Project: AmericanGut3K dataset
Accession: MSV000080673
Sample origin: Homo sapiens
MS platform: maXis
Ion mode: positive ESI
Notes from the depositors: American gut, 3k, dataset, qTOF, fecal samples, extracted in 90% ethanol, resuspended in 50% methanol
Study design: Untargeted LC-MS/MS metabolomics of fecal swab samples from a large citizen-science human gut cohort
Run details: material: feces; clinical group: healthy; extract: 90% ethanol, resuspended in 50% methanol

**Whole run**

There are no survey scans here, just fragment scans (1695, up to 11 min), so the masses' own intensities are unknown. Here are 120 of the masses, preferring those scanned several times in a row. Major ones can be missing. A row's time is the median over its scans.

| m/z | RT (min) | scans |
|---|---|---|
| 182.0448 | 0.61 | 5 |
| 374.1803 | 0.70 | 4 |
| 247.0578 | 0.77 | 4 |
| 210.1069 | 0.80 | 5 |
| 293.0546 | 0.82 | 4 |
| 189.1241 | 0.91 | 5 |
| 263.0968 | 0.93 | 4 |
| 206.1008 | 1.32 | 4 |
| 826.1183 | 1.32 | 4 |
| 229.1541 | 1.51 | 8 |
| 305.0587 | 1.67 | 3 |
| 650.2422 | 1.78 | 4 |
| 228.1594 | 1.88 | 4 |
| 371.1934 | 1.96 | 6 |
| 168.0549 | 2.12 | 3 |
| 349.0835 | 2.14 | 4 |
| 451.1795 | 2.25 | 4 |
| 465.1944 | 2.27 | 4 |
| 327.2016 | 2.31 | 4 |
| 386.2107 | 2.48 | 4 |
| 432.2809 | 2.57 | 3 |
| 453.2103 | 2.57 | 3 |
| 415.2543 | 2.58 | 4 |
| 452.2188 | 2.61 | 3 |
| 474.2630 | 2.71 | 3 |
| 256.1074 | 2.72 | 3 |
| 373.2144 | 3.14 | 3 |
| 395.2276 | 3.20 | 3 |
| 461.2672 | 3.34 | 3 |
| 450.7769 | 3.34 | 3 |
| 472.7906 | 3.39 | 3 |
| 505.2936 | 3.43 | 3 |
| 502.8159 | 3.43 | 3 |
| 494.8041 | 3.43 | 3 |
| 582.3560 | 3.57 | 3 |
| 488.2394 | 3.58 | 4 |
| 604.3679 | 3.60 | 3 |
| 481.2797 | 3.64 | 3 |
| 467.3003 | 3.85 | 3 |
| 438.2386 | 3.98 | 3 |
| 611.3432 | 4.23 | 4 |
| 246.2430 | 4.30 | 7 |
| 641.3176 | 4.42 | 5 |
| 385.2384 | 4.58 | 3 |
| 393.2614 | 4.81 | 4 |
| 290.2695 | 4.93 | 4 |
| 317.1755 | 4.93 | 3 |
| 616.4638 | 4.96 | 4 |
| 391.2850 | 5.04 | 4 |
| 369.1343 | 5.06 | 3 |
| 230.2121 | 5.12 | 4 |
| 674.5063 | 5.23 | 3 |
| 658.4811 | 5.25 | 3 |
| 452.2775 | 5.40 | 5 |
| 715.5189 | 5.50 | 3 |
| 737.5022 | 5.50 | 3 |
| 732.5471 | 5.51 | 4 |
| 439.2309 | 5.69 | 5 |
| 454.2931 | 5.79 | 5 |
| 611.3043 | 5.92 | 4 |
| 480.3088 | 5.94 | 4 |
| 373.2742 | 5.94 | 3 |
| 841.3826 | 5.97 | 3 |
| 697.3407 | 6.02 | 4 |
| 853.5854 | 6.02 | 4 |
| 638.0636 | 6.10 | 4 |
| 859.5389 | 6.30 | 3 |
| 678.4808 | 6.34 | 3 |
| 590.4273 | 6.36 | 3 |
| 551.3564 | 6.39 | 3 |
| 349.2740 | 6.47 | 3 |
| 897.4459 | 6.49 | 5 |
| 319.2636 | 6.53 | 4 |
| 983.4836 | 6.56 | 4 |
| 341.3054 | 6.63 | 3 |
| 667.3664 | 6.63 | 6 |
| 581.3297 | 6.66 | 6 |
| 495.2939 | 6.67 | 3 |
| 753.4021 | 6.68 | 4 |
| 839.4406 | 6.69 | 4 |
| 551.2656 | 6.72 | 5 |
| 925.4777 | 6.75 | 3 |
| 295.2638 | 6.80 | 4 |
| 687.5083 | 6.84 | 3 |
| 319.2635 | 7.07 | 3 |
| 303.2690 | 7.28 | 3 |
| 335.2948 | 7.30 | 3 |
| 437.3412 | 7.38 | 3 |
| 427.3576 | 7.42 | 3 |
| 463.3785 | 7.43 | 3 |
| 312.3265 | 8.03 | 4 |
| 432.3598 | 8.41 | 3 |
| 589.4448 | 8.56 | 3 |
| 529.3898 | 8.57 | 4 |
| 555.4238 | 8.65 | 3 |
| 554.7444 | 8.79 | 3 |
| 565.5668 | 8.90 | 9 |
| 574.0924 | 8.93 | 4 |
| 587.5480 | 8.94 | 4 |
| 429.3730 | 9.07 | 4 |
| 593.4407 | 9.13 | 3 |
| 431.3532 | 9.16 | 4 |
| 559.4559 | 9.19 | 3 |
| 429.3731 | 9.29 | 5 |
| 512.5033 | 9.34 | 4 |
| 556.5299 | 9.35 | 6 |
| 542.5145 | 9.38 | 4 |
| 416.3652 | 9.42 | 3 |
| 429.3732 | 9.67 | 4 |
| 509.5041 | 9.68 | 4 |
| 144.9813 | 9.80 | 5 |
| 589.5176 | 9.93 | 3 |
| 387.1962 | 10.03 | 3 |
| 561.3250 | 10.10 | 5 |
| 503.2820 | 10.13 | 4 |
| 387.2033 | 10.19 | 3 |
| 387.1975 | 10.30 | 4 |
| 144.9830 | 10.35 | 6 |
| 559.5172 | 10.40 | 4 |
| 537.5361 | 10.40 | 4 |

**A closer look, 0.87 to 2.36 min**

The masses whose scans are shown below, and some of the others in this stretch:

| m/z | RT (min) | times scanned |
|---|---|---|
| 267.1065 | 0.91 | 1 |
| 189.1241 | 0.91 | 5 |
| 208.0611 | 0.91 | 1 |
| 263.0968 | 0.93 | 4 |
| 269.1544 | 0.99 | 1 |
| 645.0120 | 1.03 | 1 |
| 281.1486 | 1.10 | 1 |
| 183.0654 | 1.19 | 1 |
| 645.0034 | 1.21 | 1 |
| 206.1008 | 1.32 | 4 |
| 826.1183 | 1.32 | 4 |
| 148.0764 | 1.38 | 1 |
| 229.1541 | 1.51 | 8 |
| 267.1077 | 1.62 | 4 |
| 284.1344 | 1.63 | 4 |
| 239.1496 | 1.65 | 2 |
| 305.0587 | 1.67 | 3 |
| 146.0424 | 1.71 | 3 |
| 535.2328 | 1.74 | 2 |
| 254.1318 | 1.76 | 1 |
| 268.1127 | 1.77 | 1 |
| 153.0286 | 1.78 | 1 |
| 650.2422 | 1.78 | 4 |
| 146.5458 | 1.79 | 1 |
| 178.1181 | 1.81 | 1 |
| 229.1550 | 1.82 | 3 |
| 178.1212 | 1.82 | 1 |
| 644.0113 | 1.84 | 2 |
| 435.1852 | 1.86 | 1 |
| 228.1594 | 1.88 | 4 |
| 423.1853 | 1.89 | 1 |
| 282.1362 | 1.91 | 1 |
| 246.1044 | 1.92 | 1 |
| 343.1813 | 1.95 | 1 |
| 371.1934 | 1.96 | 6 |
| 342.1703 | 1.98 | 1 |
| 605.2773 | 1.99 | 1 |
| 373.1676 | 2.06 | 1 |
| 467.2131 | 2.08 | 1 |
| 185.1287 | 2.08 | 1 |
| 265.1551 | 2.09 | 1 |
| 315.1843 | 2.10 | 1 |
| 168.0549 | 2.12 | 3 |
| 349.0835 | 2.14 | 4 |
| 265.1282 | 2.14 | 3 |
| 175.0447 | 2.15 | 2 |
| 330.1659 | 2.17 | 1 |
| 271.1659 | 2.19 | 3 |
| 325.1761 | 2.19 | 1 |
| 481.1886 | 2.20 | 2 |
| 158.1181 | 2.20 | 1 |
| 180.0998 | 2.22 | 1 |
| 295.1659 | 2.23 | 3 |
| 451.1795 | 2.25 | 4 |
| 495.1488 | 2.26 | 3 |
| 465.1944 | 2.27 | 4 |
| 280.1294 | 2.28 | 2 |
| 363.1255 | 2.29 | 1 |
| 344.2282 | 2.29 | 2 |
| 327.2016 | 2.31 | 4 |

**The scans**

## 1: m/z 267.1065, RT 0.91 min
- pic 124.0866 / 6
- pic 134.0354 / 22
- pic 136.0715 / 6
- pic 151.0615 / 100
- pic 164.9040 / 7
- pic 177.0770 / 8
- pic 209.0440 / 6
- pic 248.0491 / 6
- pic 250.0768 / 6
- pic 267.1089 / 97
Formula candidates: C9H16N4NaO4+, score 0.10.

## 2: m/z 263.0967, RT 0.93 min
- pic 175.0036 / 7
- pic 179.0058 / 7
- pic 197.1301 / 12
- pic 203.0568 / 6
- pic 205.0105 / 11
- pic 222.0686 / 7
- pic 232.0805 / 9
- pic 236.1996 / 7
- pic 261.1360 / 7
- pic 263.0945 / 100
Ion formula probably C12H15N4OS+.

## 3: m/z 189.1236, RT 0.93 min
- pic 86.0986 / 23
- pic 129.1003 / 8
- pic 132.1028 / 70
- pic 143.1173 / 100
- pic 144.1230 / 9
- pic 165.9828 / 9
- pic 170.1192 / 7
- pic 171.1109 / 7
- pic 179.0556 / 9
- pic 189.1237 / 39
Neutral losses: CH2O2 to 143.1173. Likely formula C8H16N2O3 ([M+H]+, ion C8H17N2O3+). This scan alone may not settle the call. Estimated probability 0.92.

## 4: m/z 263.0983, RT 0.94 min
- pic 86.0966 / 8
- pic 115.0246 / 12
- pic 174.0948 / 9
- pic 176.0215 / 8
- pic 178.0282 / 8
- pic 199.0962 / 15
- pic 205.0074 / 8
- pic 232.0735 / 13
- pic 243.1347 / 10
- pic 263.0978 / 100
Unassigned.

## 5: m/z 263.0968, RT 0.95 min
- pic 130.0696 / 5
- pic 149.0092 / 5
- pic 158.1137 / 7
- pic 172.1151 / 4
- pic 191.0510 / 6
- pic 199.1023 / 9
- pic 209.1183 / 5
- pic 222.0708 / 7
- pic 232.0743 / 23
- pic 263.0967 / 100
Ion formula probably C12H15N4OS+.

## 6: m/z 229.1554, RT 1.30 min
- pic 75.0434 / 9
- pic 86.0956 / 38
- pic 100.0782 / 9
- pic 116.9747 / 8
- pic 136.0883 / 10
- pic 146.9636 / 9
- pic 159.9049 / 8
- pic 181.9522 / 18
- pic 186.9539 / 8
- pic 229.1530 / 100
Composition C11H21N2O3+; not identified further. This scan alone may not settle the call.

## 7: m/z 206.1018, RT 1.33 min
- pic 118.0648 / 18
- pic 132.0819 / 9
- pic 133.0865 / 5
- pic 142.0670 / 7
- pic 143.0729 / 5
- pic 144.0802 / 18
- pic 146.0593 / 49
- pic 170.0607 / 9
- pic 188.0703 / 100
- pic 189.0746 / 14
Unknown.

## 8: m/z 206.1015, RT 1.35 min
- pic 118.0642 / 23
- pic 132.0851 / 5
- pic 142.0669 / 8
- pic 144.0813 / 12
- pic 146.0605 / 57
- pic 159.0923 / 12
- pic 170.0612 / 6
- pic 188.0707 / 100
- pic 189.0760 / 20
Fragments with one fitting formula: 144.0813 C10H10N+.

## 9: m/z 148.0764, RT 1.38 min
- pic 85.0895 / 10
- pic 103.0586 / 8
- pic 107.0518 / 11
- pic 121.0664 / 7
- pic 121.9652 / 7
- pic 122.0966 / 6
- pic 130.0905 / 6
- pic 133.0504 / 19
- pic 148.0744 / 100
Neutral losses: HCN to 121.0664. Ion formula probably C9H10NO+. This scan alone may not settle the call.

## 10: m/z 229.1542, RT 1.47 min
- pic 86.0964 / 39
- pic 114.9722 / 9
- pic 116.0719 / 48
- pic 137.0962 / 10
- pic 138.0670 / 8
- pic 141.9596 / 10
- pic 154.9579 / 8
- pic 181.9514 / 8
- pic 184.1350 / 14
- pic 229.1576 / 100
Fragments with one fitting formula: 137.0962 C9H13O+, 86.0964 C5H12N+. Possible markers: 86.0964 (leucine or isoleucine immonium).

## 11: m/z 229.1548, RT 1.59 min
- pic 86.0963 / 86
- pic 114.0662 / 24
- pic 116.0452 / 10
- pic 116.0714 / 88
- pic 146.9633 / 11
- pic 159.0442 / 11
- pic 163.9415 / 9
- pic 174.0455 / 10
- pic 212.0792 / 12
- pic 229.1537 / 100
Assigned product ions: 116.0714 C5H10NO2+, 86.0963 C5H12N+. [M+H]+ of C11H20N2O3; a weak lead is H-Ile-Pro-OH, CCC(C)C(N)C(=O)N1CCCC1C(=O)O or something close to it. Estimated probability 0.53.
Candidates for C11H20N2O3 [M+H]+, with the chance of each: H-Ile-Pro-OH, CCC(C)C(N)C(=O)N1CCCC1C(=O)O: 0.38; Leucylproline, CC(C)CC(N)C(=O)N1CCCC1C(=O)O: 0.06; something else: 0.56

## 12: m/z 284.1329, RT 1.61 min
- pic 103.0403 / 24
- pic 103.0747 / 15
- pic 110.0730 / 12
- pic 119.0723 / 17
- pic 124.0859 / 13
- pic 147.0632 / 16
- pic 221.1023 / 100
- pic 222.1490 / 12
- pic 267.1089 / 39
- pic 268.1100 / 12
Fragments with one fitting formula: 124.0859 C6H10N3+.

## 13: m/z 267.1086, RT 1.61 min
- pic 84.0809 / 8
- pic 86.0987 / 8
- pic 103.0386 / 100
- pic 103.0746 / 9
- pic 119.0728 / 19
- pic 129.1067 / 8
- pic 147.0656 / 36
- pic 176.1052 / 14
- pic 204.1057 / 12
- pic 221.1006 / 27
Fragments: 103.0746 C5H11O2+, 103.0386 C4H7O3+, 84.0809 C5H10N+. Ion formula probably C11H15N4O4+. Estimated probability 0.58.

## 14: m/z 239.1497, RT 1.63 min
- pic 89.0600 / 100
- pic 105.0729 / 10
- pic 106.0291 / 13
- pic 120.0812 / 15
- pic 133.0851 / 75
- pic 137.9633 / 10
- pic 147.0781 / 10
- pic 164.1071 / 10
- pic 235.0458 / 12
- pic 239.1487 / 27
Fragments with one fitting formula: 164.1071 C10H14NO+, 120.0812 C8H10N+, 89.0600 C4H9O2+. Possible markers: 120.0812 (phenylalanine immonium), 89.0600 (polyethylene glycol unit). Formula candidates: C10H23O6+, score 0.32.

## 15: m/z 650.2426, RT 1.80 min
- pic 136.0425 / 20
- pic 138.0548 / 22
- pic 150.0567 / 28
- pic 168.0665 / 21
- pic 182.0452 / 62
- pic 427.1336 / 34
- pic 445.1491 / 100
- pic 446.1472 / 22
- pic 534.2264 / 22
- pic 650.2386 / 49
Assigned ions: 534.2264 C22H36N3O12+, 446.1472 C15H28NO14+, 445.1491 C23H25O9+, 427.1336 C18H23N2O10+, 182.0452 C8H8NO4+, 138.0548 C7H8NO2+. Ion formula probably C26H40N3O16+. Estimated probability 0.63.

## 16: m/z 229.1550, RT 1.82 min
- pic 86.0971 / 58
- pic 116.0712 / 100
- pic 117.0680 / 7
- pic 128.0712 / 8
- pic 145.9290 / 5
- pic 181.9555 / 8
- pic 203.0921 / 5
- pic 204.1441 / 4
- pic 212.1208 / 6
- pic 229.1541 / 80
Likely formula C11H20N2O3 ([M+H]+, ion C11H21N2O3+). This scan alone may not settle the call. Estimated probability 0.93.
Candidates for C11H20N2O3 [M+H]+, with the chance of each: H-Ile-Pro-OH, CCC(C)C(N)C(=O)N1CCCC1C(=O)O: 0.17; Leucylproline, CC(C)CC(N)C(=O)N1CCCC1C(=O)O: 0.13; something else: 0.70

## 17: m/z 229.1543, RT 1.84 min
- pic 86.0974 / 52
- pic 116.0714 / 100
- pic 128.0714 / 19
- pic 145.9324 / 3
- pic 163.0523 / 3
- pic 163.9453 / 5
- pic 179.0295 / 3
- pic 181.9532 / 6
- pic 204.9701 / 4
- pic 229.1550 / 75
Likely formula C11H20N2O3 ([M+H]+, ion C11H21N2O3+). Estimated probability 0.93. Class: Carboxylic acids and derivatives. This scan alone may not settle the call.
Candidates for C11H20N2O3 [M+H]+, with the chance of each: H-Ile-Pro-OH, CCC(C)C(N)C(=O)N1CCCC1C(=O)O: 0.17; Leucylproline, CC(C)CC(N)C(=O)N1CCCC1C(=O)O: 0.13; something else: 0.70

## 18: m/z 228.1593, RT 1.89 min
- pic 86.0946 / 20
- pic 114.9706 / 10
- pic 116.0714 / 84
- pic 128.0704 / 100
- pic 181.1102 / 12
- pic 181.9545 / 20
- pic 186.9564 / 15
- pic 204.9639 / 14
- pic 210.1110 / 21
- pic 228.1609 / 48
Likely formula C12H21NO3 ([M+H]+, ion C12H22NO3+). Estimated probability 0.85.

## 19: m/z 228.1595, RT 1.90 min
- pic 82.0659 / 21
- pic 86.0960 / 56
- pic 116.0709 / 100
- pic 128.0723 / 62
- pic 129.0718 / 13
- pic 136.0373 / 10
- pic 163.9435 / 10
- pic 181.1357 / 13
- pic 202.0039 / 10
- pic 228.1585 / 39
Composition C12H22NO3+; not identified further. This scan alone may not settle the call. Estimated probability 0.97.

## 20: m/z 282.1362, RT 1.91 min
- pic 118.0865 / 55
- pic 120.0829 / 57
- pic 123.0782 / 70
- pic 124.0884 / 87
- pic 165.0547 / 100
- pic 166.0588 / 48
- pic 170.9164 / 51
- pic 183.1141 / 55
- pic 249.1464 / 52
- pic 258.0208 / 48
Neutral losses: C6H10O5 to 120.0829. Fragments with one fitting formula: 118.0865 C5H12NO2+.

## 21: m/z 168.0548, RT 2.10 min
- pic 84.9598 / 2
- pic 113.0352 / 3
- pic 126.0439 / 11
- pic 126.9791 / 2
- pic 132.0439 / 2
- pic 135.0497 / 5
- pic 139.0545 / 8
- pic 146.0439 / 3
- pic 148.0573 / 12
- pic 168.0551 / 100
Neutral losses: C2H2O to 126.0439.

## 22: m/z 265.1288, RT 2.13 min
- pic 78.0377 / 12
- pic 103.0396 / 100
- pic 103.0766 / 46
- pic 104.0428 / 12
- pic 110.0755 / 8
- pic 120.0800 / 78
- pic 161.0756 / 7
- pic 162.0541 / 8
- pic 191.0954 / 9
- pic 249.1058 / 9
Neutral losses: C6H10O5 to 103.0766. Fragments with one fitting formula: 120.0800 C8H10N+, 103.0396 C4H7O3+. Possible markers: 120.0800 (phenylalanine immonium).

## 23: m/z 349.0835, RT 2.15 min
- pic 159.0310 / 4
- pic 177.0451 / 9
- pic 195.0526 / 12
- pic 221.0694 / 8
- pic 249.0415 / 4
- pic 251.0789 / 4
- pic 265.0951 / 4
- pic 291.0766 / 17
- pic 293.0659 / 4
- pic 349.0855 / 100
Reads as metal adduct ion. Estimated probability 0.53.

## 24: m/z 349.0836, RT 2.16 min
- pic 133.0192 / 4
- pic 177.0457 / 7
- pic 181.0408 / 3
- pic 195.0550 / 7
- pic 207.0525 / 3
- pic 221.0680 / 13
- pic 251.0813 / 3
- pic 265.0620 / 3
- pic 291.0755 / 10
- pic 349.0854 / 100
Reads as metal adduct ion. Estimated probability 0.53.

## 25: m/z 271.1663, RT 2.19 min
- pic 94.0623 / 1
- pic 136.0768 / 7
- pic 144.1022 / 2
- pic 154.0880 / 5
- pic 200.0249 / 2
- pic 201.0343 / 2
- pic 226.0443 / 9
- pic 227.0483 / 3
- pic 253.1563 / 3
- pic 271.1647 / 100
Neutral losses: H2O to 253.1563. Fragments with one fitting formula: 144.1022 C7H14NO2+.

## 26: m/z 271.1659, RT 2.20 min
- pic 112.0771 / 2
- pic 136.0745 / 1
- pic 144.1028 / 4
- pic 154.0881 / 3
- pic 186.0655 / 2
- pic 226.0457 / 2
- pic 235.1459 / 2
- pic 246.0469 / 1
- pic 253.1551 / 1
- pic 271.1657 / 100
Neutral losses: H2O to 253.1551.

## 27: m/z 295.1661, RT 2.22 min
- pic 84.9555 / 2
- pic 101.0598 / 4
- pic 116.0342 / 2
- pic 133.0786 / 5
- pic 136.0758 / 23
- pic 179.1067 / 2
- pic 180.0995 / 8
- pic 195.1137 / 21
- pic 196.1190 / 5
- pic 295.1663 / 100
Composition C15H23N2O4+; not identified further. This scan alone may not settle the call.

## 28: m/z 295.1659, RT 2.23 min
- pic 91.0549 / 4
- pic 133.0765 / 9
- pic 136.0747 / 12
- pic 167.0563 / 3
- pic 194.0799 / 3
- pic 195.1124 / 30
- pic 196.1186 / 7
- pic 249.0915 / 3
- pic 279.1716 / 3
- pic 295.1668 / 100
Fragments: 195.1124 C10H15N2O2+, 136.0747 C8H10NO+, 133.0765 C8H9N2+, 91.0549 C7H7+. Likely formula C15H22N2O4 ([M+H]+, ion C15H23N2O4+). Estimated probability 0.81.

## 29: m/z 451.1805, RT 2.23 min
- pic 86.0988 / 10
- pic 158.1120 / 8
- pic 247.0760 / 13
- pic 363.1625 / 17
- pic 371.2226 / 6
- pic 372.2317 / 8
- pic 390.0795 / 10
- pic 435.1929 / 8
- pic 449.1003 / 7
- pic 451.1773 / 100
Neutral losses: SO3 to 371.2226.

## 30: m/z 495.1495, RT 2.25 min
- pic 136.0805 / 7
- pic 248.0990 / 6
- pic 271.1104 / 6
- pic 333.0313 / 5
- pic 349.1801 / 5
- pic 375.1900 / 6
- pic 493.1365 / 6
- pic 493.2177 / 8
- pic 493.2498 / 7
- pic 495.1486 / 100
Ion formula probably C19H28KN4O9+. This ion alone may not settle the call.

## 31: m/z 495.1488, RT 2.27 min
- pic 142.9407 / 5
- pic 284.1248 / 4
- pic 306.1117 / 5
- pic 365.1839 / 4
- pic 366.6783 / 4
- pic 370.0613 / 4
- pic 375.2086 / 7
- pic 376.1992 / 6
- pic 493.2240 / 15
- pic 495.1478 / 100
Ion formula probably C19H28KN4O9+. This ion alone may not settle the call.

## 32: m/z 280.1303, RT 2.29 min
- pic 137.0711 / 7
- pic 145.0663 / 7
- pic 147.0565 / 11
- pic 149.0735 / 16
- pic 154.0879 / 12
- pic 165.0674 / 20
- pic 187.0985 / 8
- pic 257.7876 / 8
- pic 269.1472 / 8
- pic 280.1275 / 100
Ion formula probably C13H18N3O4+. This scan alone may not settle the call.

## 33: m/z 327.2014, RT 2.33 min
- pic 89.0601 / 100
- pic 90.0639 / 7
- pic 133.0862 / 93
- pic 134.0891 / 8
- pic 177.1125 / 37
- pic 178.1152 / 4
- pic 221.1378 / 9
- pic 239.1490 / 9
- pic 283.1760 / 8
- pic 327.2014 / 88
Fragments: 283.1760 C12H27O7+, 239.1490 C10H23O6+, 221.1378 C10H21O5+, 177.1125 C8H17O4+, 133.0862 C6H13O3+, 89.0601 C4H9O2+. Composition C14H31O8+; not identified further. Estimated probability 1.00. Class: Organooxygen compounds.

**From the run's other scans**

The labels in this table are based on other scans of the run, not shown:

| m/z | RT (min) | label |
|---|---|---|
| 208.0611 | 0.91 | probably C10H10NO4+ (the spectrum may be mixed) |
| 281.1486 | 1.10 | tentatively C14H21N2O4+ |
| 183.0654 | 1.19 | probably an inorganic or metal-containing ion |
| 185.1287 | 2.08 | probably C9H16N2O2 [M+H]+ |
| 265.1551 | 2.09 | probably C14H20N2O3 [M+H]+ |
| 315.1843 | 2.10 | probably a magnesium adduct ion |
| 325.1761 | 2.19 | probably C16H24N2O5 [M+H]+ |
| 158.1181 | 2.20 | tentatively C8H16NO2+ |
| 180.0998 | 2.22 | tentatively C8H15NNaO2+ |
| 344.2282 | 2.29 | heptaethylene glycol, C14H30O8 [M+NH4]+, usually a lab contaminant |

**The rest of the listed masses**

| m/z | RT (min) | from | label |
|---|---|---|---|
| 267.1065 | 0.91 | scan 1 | not assigned |
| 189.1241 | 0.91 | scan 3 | probably C8H16N2O3 [M+H]+ |
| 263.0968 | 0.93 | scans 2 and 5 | tentatively C12H15N4OS+ |
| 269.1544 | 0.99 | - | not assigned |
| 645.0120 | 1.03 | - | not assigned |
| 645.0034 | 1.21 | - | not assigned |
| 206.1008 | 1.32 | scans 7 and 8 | not assigned |
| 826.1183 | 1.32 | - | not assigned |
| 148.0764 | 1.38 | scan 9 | tentatively C9H10NO+ |
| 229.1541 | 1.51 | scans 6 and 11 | tentatively H-Ile-Pro-OH or an isomer, C11H20N2O3 [M+H]+ |
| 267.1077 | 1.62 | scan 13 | tentatively C11H15N4O4+ |
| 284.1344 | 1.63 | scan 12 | not assigned |
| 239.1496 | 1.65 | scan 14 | not assigned |
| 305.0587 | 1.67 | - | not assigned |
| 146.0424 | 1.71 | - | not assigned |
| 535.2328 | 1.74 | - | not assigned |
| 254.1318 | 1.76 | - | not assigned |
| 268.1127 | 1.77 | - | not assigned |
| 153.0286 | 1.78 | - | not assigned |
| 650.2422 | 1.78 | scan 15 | tentatively C26H40N3O16+ |
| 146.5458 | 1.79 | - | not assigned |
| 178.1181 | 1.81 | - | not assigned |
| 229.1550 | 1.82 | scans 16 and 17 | probably C11H20N2O3 [M+H]+ |
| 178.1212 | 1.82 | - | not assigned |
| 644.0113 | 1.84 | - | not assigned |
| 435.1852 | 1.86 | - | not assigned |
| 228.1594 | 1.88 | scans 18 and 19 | probably C12H21NO3 [M+H]+ |
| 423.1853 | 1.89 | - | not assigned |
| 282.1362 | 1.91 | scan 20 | not assigned |
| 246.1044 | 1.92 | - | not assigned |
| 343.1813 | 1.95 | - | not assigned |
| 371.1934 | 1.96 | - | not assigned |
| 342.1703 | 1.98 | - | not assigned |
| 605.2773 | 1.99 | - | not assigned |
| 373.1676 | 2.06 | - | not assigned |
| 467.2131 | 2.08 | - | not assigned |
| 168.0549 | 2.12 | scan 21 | not assigned |
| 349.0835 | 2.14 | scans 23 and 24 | probably a metal adduct ion |
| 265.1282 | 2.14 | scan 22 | not assigned |
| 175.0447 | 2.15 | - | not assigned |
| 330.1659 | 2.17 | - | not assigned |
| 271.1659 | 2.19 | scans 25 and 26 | not assigned |
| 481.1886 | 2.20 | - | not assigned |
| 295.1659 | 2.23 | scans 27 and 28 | probably C15H22N2O4 [M+H]+ |
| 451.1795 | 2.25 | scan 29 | not assigned |
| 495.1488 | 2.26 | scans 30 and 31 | tentatively C19H28KN4O9+ |
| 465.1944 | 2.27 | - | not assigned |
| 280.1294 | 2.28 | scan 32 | tentatively C13H18N3O4+ |
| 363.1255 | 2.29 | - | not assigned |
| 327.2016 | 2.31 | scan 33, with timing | probably [M+H]+ of the molecule that gives 344.2282 (heptaethylene glycol), usually a lab contaminant |

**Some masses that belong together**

- At 2.29 min, 2 masses probably come from one molecule, heptaethylene glycol (C14H30O8), usually a lab contaminant: 344.2282 [M+NH4]+ and 327.2016 [M+H]+.